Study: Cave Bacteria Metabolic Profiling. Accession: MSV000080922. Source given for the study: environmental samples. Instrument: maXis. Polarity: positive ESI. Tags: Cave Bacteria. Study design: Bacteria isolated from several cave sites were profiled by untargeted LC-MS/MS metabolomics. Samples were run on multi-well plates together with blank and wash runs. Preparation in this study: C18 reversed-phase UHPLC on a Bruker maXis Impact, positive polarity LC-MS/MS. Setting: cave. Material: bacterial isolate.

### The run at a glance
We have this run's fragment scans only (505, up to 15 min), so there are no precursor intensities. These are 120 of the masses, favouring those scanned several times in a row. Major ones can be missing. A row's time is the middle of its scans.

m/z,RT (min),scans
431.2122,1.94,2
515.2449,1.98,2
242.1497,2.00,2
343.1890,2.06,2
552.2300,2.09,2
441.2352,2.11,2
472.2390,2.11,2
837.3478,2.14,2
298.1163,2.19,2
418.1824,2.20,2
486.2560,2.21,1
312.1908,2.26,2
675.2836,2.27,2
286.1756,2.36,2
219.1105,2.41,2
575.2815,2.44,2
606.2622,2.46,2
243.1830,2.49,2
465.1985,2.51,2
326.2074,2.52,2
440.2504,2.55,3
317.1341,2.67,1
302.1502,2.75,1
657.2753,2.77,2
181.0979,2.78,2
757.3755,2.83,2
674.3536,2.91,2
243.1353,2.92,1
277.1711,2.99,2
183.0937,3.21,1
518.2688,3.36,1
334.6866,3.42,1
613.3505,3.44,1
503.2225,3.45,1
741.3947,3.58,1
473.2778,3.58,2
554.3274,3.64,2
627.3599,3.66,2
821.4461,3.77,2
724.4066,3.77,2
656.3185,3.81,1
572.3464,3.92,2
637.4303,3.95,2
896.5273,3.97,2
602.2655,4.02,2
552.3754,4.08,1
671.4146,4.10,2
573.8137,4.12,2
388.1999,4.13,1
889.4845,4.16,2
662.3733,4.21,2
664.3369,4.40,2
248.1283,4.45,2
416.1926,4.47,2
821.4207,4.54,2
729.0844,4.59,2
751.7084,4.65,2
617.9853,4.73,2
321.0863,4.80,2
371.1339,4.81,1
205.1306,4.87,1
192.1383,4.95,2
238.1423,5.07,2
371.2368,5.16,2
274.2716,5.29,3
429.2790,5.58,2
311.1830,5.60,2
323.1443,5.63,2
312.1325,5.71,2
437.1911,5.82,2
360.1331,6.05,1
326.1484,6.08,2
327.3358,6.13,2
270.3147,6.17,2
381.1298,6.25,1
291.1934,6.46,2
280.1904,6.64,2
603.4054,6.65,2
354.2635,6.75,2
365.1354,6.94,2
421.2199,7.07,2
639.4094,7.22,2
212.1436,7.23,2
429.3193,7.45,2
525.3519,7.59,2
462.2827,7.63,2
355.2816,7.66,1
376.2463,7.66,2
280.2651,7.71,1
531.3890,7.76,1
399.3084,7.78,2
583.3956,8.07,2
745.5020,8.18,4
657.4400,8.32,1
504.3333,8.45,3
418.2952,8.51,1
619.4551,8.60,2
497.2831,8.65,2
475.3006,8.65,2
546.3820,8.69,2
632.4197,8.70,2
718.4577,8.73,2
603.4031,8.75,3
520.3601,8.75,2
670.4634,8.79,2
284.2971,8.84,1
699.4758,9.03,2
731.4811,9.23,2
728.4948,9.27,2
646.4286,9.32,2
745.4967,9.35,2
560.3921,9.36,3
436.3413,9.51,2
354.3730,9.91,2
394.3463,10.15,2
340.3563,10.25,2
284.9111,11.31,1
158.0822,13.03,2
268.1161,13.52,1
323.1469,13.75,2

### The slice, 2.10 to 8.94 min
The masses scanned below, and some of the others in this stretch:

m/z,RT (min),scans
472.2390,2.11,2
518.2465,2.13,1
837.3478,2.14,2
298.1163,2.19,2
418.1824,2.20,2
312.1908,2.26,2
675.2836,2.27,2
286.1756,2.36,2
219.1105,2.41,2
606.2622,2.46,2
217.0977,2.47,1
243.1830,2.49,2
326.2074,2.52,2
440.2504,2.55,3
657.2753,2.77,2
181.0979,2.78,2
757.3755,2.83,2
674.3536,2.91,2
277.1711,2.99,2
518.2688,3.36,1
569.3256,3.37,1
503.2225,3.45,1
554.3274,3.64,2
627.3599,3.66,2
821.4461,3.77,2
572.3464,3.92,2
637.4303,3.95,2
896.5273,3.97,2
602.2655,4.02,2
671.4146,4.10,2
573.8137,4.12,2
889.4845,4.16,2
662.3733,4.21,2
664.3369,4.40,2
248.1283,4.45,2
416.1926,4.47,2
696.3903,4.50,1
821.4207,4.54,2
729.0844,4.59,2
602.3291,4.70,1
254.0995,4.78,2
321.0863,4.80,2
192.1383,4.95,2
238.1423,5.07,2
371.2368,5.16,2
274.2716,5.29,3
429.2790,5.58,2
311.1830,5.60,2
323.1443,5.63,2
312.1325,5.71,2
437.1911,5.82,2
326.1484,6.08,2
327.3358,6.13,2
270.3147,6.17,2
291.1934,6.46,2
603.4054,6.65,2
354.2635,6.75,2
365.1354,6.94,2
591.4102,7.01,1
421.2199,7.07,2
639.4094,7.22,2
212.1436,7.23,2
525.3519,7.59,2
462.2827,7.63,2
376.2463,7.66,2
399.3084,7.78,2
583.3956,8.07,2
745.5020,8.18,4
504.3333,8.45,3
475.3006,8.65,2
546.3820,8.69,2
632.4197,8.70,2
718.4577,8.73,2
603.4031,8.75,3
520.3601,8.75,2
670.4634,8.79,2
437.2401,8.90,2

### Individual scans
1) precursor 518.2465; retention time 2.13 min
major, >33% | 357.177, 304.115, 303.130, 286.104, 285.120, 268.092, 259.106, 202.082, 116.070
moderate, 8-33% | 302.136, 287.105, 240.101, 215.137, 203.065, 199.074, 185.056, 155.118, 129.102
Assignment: Fragments with one fitting formula: 116.070 C5H10NO2+.

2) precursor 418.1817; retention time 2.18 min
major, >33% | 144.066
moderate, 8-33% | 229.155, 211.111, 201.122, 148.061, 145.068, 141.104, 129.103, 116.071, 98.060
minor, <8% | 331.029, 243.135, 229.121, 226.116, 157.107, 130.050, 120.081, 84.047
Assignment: Best ion formula, uncertain: C20H25N4O6+. What was isolated is the M+1 isotope of that ion.

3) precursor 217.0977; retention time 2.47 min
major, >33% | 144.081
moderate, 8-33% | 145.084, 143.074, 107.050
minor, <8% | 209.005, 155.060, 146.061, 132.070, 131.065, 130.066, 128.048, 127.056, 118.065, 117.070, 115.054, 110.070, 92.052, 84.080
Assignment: C12H13N2O2+; most likely C12H12N2O2 as [M+H]+. No structure assigned. Class: Indoles and derivatives.
Peaks: 107.050: C7H7O+ | 115.054: C9H7+ | 117.070: C9H9+ | 118.065: C8H8N+ (loss of C4H5NO2) | 127.056: C10H7+ (loss of C2H6N2O2) | 128.048: C9H6N+ (loss of C3H7NO2) | 130.066: C9H8N+ (loss of C3H5NO2) | 144.081: C10H10N+ (loss of C2H3NO2) | 146.061: C9H8NO+ (loss of C3H5NO) | 155.060: C10H7N2+ (loss of C2H6O2)

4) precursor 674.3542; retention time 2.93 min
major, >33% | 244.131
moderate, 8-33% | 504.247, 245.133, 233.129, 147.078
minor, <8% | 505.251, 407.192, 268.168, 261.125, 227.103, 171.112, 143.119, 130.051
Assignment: Tentatively CC(N)C(=O)NC(C(=O)N1CCCC1C(=O)NC(Cc1ccc(O)cc1)C(=O)N1CCCC1C(=O)NC(CCC(N)=O)C(=O)O)C(C)C or a related isomer (C32H47N7O9, [M+H]+).
Peaks: 147.078: C5H11N2O3+ | 233.129: C13H17N2O2+

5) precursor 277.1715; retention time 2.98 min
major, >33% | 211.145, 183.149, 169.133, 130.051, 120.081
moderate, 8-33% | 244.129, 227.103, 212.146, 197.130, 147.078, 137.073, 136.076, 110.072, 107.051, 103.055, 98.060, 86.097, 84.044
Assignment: Fragments with one fitting formula: 86.097 C5H12N+. Possible markers: 86.097 (leucine or isoleucine immonium).

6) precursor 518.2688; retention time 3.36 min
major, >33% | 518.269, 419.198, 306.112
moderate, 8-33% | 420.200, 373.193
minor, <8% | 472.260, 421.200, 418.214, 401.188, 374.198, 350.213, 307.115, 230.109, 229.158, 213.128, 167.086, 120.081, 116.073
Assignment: Formula candidates: C27H40N3O5S+ 0.17.

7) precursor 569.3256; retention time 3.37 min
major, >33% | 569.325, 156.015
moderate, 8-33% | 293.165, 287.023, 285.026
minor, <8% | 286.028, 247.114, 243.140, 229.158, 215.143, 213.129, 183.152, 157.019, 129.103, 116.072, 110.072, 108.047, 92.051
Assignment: Fragments with one fitting formula: 116.072 C5H10NO2+.

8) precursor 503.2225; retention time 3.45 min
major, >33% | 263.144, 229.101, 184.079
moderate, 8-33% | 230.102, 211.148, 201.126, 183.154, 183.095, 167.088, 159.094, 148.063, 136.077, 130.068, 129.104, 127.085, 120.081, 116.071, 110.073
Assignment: Fragments with one fitting formula: 116.071 C5H10NO2+.

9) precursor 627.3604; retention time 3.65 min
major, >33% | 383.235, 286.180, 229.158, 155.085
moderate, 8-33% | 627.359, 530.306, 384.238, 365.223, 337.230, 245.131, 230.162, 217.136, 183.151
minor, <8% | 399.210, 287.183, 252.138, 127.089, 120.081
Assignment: Not annotated.

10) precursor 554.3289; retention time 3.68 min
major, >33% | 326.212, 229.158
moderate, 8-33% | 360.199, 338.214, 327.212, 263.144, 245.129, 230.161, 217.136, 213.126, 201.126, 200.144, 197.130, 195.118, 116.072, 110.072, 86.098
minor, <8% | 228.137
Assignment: Fragments with one fitting formula: 116.072 C5H10NO2+, 86.098 C5H12N+.

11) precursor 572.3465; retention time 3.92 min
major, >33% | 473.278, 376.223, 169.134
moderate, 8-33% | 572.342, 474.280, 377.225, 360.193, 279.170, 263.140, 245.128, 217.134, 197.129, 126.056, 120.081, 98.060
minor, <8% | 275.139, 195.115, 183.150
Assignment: Tentatively CC(C)CC(NC(=O)C(Cc1ccccc1)NC(=O)C1CCCN1C(=O)C1CCCN1C(=O)C(N)C(C)C)C(=O)O or a related isomer (C30H45N5O6, [M+H]+).
Peaks: 98.060: C5H8NO+ | 120.081: C8H10N+ | 126.056: C6H8NO2+ | 169.134: C9H17N2O+ | 183.150: C10H19N2O+ | 197.129: C10H17N2O2+ | 217.134: C13H17N2O+ | 245.128: C14H17N2O2+ | 263.140: C14H19N2O3+ | 275.139: C15H19N2O3+ | 279.170: C15H23N2O3+ | 360.193: C19H26N3O4+ | 473.278: C25H37N4O5+ (loss of C5H9NO) | 572.342: C30H46N5O6+ precursor

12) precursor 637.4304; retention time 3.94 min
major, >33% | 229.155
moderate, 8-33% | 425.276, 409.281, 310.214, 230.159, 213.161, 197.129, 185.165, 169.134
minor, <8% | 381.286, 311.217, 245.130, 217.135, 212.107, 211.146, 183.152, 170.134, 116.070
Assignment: C32H57N6O7+; most likely C32H56N6O7 as [M+H]+. No structure assigned.
Peaks: 116.070: C5H10NO2+ | 169.134: C9H17N2O+ | 185.165: C10H21N2O+ | 197.129: C10H17N2O2+ | 212.107: C14H14NO+ | 213.161: C11H21N2O2+ | 217.135: C13H17N2O+ | 229.155: C11H21N2O3+

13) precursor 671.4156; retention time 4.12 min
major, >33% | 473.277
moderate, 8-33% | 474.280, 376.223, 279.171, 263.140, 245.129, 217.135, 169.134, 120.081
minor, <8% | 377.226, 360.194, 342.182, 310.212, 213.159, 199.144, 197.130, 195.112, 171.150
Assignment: Tentatively CC(C)CC(NC(=O)C(Cc1ccccc1)NC(=O)C1CCCN1C(=O)C1CCCN1C(=O)C(NC(=O)C(N)C(C)C)C(C)C)C(=O)O or a related isomer (C35H54N6O7, [M+H]+).
Peaks: 120.081: C8H10N+ | 169.134: C9H17N2O+ | 171.150: C9H19N2O+ | 195.112: C10H15N2O2+ | 197.130: C10H17N2O2+ | 199.144: C10H19N2O2+ | 213.159: C11H21N2O2+ | 217.135: C13H17N2O+ | 245.129: C14H17N2O2+ | 263.140: C14H19N2O3+ | 279.171: C15H23N2O3+

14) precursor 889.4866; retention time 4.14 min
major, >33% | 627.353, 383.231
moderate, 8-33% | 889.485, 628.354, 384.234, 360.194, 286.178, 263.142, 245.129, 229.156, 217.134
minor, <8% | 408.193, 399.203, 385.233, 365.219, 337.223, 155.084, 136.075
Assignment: Tentatively CCC(C)C(NC(=O)C1CCCN1C(=O)CNC(=O)C1CCCN1C(=O)C(Cc1ccccc1)NC(=O)C1CCCN1C(=O)C(Cc1ccc(O)cc1)NC(=O)C(N)C(C)C)C(=O)O or a related isomer (C46H64N8O10, [M+H]+).
Peaks: 136.075: C8H10NO+ | 155.084: C12H11+ | 217.134: C13H17N2O+ | 229.156: C11H21N2O3+ | 889.485: C46H65N8O10+ precursor
Candidates for C46H64N8O10 [M+H]+, with the chance of each: CCC(C)C(NC(=O)C1CCCN1C(=O)CNC(=O)C1CCCN1C(=O)C(Cc1ccccc1)NC(=O)C1CCCN1C(=O)C(Cc1ccc(O)cc1)NC(=O)C(N)C(C)C)C(=O)O, p=0.38 | something else, p=0.62

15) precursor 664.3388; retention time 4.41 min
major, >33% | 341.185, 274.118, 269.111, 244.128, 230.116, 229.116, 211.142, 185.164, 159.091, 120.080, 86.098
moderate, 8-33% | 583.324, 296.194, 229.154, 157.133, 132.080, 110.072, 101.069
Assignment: Fragments with one fitting formula: 86.098 C5H12N+. Possible markers: 86.098 (leucine or isoleucine immonium).

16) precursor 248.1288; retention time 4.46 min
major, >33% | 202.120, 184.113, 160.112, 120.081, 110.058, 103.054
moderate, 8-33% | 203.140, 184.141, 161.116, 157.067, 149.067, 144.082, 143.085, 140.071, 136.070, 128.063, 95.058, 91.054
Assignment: Best ion formula, uncertain: C14H18NO3+.
Peaks: 91.054: C7H7+ | 103.054: C8H7+ | 110.058: C6H8NO+ | 120.081: C8H10N+ | 140.071: C7H10NO2+ | 143.085: C11H11+ | 144.082: C10H10N+ | 160.112: C11H14N+ (loss of C3H4O3) | 184.113: C13H14N+ (loss of CH2O2 + H2O)

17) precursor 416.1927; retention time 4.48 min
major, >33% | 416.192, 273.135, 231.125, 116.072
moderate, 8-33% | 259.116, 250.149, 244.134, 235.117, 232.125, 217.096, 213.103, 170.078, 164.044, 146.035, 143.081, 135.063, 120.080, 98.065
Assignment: Fragments with one fitting formula: 116.072 C5H10NO2+.

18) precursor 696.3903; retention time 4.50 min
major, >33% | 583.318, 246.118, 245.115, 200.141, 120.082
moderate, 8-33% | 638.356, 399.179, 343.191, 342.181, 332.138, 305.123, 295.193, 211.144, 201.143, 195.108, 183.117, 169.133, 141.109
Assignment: No annotation.

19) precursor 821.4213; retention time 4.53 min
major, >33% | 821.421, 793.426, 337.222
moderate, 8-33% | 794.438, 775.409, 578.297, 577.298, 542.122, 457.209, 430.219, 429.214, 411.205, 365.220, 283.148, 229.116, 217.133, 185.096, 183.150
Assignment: C41H57N8O10+; most likely C41H56N8O10 as [M+H]+. No structure assigned. A better scan would help confirm this.
Peaks: 183.150: C10H19N2O+ | 185.096: C13H13O+ | 217.133: C13H17N2O+ | 542.122: C22H20N7O10+ | 775.409: C40H55N8O8+ (loss of CH2O2) | 793.426: C40H57N8O9+ (loss of CO) | 821.421: C41H57N8O10+ precursor

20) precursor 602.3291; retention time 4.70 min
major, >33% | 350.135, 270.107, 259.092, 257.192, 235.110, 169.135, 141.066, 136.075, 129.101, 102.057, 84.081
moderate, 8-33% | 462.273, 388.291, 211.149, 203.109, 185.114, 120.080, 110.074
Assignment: Fragments with one fitting formula: 102.057 C4H8NO2+, 84.081 C5H10N+. Possible markers: 84.081 (lysine or pipecolate immonium).

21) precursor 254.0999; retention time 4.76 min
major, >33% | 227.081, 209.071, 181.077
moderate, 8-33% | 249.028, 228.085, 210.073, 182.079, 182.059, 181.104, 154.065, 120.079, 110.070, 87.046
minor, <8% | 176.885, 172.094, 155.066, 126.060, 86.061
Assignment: Fragments with one fitting formula: 87.046 C4H7O2+, 86.061 C4H8NO+.

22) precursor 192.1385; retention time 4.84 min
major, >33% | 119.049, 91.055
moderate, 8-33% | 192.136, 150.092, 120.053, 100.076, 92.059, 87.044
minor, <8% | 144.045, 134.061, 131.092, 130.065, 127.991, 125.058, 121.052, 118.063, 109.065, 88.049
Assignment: [M+H]+ of C12H17NO; best candidate, uncertain: DEET, CCN(CC)C(=O)c1cccc(C)c1.
Peaks: 91.055: C7H7+ | 100.076: C5H10NO+ (loss of C7H8) | 109.065: C7H9O+ (loss of C5H9N) | 118.063: C8H8N+ (loss of C4H10O) | 119.049: C8H7O+ (loss of C4H11N) | 130.065: C9H8N+ | 134.061: C8H8NO+ (loss of C4H10) | 150.092: C9H12NO+ (loss of C3H6) | 192.136: C12H18NO+ precursor
Candidates for C12H17NO [M+H]+, with the chance of each: DEET, CCN(CC)C(=O)c1cccc(C)c1, p=0.69 | something else, p=0.31

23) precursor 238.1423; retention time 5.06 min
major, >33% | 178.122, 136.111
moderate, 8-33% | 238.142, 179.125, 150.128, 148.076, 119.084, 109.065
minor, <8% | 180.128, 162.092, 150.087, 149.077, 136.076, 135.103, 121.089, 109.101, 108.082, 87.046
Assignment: C13H20NO3+; most likely C13H19NO3 as [M+H]+. No structure assigned.
Peaks: 87.046: C4H7O2+ | 108.082: C7H10N+ | 109.065: C7H9O+ | 109.101: C8H13+ | 119.084: C9H11+ | 135.103: C6H15O3+ | 136.111: C9H14N+ | 148.076: C9H10NO+ (loss of C4H10O2) | 150.128: C10H16N+ (loss of C3H4O3) | 162.092: C10H12NO+ (loss of C3H8O2) | 178.122: C11H16NO+ (loss of C2H4O2) | 238.142: C13H20NO3+ precursor

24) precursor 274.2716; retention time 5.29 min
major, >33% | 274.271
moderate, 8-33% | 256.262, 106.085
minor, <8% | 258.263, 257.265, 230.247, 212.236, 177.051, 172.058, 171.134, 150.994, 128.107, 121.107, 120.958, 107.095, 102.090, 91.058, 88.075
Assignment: Best ion formula, uncertain: C16H36NO2+.
Peaks: 88.075: C4H10NO+ | 102.090: C5H12NO+ | 106.085: C4H12NO2+ | 128.107: C7H14NO+ | 212.236: C14H30N+ (loss of C2H6O2) | 230.247: C14H32NO+ (loss of C2H4O) | 256.262: C16H34NO+ (loss of H2O) | 274.271: C16H36NO2+ precursor
Candidates, with the chance of each: Palmitic acid, CCCCCCCCCCCCCCCC(=O)O as [M+NH4]+, p=0.25 | Lauryldiethanolamine, CCCCCCCCCCCCN(CCO)CCO as [M+H]+, p=0.11 | something else, p=0.64

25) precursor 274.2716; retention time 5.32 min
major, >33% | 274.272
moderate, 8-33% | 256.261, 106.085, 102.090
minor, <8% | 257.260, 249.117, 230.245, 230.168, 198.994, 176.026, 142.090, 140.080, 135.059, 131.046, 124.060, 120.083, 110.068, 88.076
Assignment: Best ion formula, uncertain: C16H36NO2+.

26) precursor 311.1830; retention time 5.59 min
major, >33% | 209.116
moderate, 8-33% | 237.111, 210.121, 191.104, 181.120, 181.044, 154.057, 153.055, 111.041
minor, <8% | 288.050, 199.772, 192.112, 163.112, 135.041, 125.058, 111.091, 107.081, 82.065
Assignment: C17H27O5+; most likely C17H26O5 as [M+H]+. No structure assigned. A better scan would help confirm this.
Peaks: 125.058: C7H9O2+ | 153.055: C8H9O3+ | 163.112: C11H15O+ | 209.116: C12H17O3+ | 237.111: C13H17O4+ (loss of C4H10O)
Candidates for C17H26O5 [M+H]+, with the chance of each: COCCCOc1cc(CC(C(=O)O)C(C)C)ccc1OC, p=0.21 | COc1cc(OCCC(OC)OC)cc2c1CCC(C)(C)O2, p=0.03 | something else, p=0.76

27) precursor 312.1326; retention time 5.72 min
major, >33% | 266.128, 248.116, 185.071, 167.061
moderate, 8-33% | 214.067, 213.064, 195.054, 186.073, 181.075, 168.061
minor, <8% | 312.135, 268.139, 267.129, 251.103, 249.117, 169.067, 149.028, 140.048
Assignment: [M+H]+ of C17H17N3O3; best candidate, uncertain: CC(C)C(NC(=O)c1cc2c(cn1)[nH]c1ccccc12)C(=O)O.
Peaks: 140.048: C10H6N+ | 167.061: C11H7N2+ | 181.075: C12H9N2+ | 185.071: C11H9N2O+ | 195.054: C12H7N2O+ | 213.064: C12H9N2O2+ (loss of C5H9NO) | 266.128: C16H16N3O+ (loss of CH2O2) | 312.135: C17H18N3O3+ precursor
Candidates for C17H17N3O3 [M+H]+, with the chance of each: CC(C)C(NC(=O)c1cc2c(cn1)[nH]c1ccccc12)C(=O)O, p=0.56 | CC(C)C(NC(=O)c1nccc2c1[nH]c1ccccc12)C(=O)O (in silico), p=0.05 | something else, p=0.39

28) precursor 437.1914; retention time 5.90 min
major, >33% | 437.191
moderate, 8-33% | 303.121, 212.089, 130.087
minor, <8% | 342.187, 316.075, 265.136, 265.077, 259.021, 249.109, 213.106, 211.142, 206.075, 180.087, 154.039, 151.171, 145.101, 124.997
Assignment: Best ion formula, uncertain: C24H30NaO6+. This ion alone may not settle the call.

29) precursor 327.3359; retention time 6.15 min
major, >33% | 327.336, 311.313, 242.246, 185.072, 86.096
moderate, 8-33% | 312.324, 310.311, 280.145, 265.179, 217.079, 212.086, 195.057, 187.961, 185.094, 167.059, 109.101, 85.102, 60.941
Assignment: The ion is C20H43N2O+. A better scan would help confirm this. Much of the strong signal is not assigned to this ion.

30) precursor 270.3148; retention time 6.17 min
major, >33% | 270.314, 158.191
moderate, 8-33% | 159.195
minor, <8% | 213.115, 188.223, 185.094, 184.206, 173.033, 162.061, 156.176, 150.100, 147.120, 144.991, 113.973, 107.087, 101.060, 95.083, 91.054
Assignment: Best ion formula, uncertain: C18H40N+.
Peaks: 156.176: C10H22N+ | 158.191: C10H24N+ | 184.206: C12H26N+ (loss of C6H14) | 270.314: C18H40N+ precursor

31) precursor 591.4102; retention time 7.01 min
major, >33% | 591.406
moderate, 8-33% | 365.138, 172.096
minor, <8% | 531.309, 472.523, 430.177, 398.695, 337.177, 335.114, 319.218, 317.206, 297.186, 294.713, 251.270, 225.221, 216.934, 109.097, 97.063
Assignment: Best ion formula, uncertain: C29H60NaO10+. This ion alone may not settle the call.

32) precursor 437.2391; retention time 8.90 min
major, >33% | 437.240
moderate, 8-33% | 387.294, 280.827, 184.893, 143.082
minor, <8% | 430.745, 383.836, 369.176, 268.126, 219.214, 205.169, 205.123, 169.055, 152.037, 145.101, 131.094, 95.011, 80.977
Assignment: Mass differences fit C5H8 to 369.176.

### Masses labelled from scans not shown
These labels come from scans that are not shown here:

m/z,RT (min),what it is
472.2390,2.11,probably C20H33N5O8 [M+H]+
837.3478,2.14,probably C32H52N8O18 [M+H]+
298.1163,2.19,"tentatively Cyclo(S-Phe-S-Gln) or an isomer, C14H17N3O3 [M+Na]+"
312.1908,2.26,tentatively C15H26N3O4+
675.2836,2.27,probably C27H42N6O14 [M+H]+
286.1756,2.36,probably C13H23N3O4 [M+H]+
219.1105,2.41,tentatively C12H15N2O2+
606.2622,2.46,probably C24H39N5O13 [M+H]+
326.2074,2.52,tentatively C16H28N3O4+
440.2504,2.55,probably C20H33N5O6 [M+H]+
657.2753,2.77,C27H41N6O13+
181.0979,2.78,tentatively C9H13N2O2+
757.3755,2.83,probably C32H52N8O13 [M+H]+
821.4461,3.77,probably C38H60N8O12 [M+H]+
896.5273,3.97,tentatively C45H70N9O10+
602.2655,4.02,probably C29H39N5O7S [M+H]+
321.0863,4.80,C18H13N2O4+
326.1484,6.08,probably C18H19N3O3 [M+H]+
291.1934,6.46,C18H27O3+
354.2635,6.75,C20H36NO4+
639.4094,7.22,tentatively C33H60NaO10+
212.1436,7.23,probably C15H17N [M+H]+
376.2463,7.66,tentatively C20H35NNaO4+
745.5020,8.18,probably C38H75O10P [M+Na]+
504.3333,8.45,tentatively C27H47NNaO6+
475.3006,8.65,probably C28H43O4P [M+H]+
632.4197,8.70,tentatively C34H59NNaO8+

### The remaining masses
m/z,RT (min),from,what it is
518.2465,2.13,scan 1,unassigned
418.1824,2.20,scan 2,perhaps an isotope peak of C20H25N4O6+
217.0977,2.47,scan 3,probably C12H12N2O2 [M+H]+
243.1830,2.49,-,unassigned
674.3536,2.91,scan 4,"tentatively CC(N)C(=O)NC(C(=O)N1CCCC1C(=O)NC(Cc1ccc(O)cc1)C(=O)N1CCCC1C(=O)NC(CCC(N)=O)C(=O)O)C(C)C or an isomer, C32H47N7O9 [M+H]+"
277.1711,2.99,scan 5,unassigned
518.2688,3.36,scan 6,unassigned
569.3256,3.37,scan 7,unassigned
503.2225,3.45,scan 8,unassigned
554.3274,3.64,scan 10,unassigned
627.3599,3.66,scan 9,unassigned
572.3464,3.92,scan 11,"tentatively CC(C)CC(NC(=O)C(Cc1ccccc1)NC(=O)C1CCCN1C(=O)C1CCCN1C(=O)C(N)C(C)C)C(=O)O or an isomer, C30H45N5O6 [M+H]+"
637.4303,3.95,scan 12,probably C32H56N6O7 [M+H]+
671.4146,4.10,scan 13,"tentatively CC(C)CC(NC(=O)C(Cc1ccccc1)NC(=O)C1CCCN1C(=O)C1CCCN1C(=O)C(NC(=O)C(N)C(C)C)C(C)C)C(=O)O or an isomer, C35H54N6O7 [M+H]+"
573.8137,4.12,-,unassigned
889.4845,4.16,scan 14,"tentatively CCC(C)C(NC(=O)C1CCCN1C(=O)CNC(=O)C1CCCN1C(=O)C(Cc1ccccc1)NC(=O)C1CCCN1C(=O)C(Cc1ccc(O)cc1)NC(=O)C(N)C(C)C)C(=O)O or an isomer, C46H64N8O10 [M+H]+"
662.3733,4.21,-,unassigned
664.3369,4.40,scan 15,unassigned
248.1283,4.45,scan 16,tentatively C14H18NO3+
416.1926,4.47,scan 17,unassigned
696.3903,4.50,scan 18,unassigned
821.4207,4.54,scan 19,probably C41H56N8O10 [M+H]+
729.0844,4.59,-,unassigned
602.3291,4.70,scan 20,unassigned
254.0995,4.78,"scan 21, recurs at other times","unassigned (perhaps background, or a peak's tail)"
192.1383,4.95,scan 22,"tentatively DEET, C12H17NO [M+H]+"
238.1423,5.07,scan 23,probably C13H19NO3 [M+H]+
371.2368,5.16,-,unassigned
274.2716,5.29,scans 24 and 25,tentatively C16H36NO2+
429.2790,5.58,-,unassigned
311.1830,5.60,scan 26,probably C17H26O5 [M+H]+
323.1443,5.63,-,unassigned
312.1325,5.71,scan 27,"tentatively CC(C)C(NC(=O)c1cc2c(cn1)[nH]c1ccccc12)C(=O)O, C17H17N3O3 [M+H]+"
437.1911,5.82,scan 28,tentatively C24H30NaO6+
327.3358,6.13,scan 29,probably C20H43N2O+ (the spectrum may be mixed)
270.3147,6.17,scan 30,tentatively C18H40N+
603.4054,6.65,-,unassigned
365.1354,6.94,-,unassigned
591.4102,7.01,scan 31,tentatively C29H60NaO10+
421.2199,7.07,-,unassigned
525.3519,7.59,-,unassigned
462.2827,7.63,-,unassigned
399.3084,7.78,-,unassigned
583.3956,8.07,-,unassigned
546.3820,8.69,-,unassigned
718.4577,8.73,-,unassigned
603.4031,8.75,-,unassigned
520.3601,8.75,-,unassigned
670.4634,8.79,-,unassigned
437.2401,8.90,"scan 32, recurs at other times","unassigned (perhaps background, or a peak's tail)"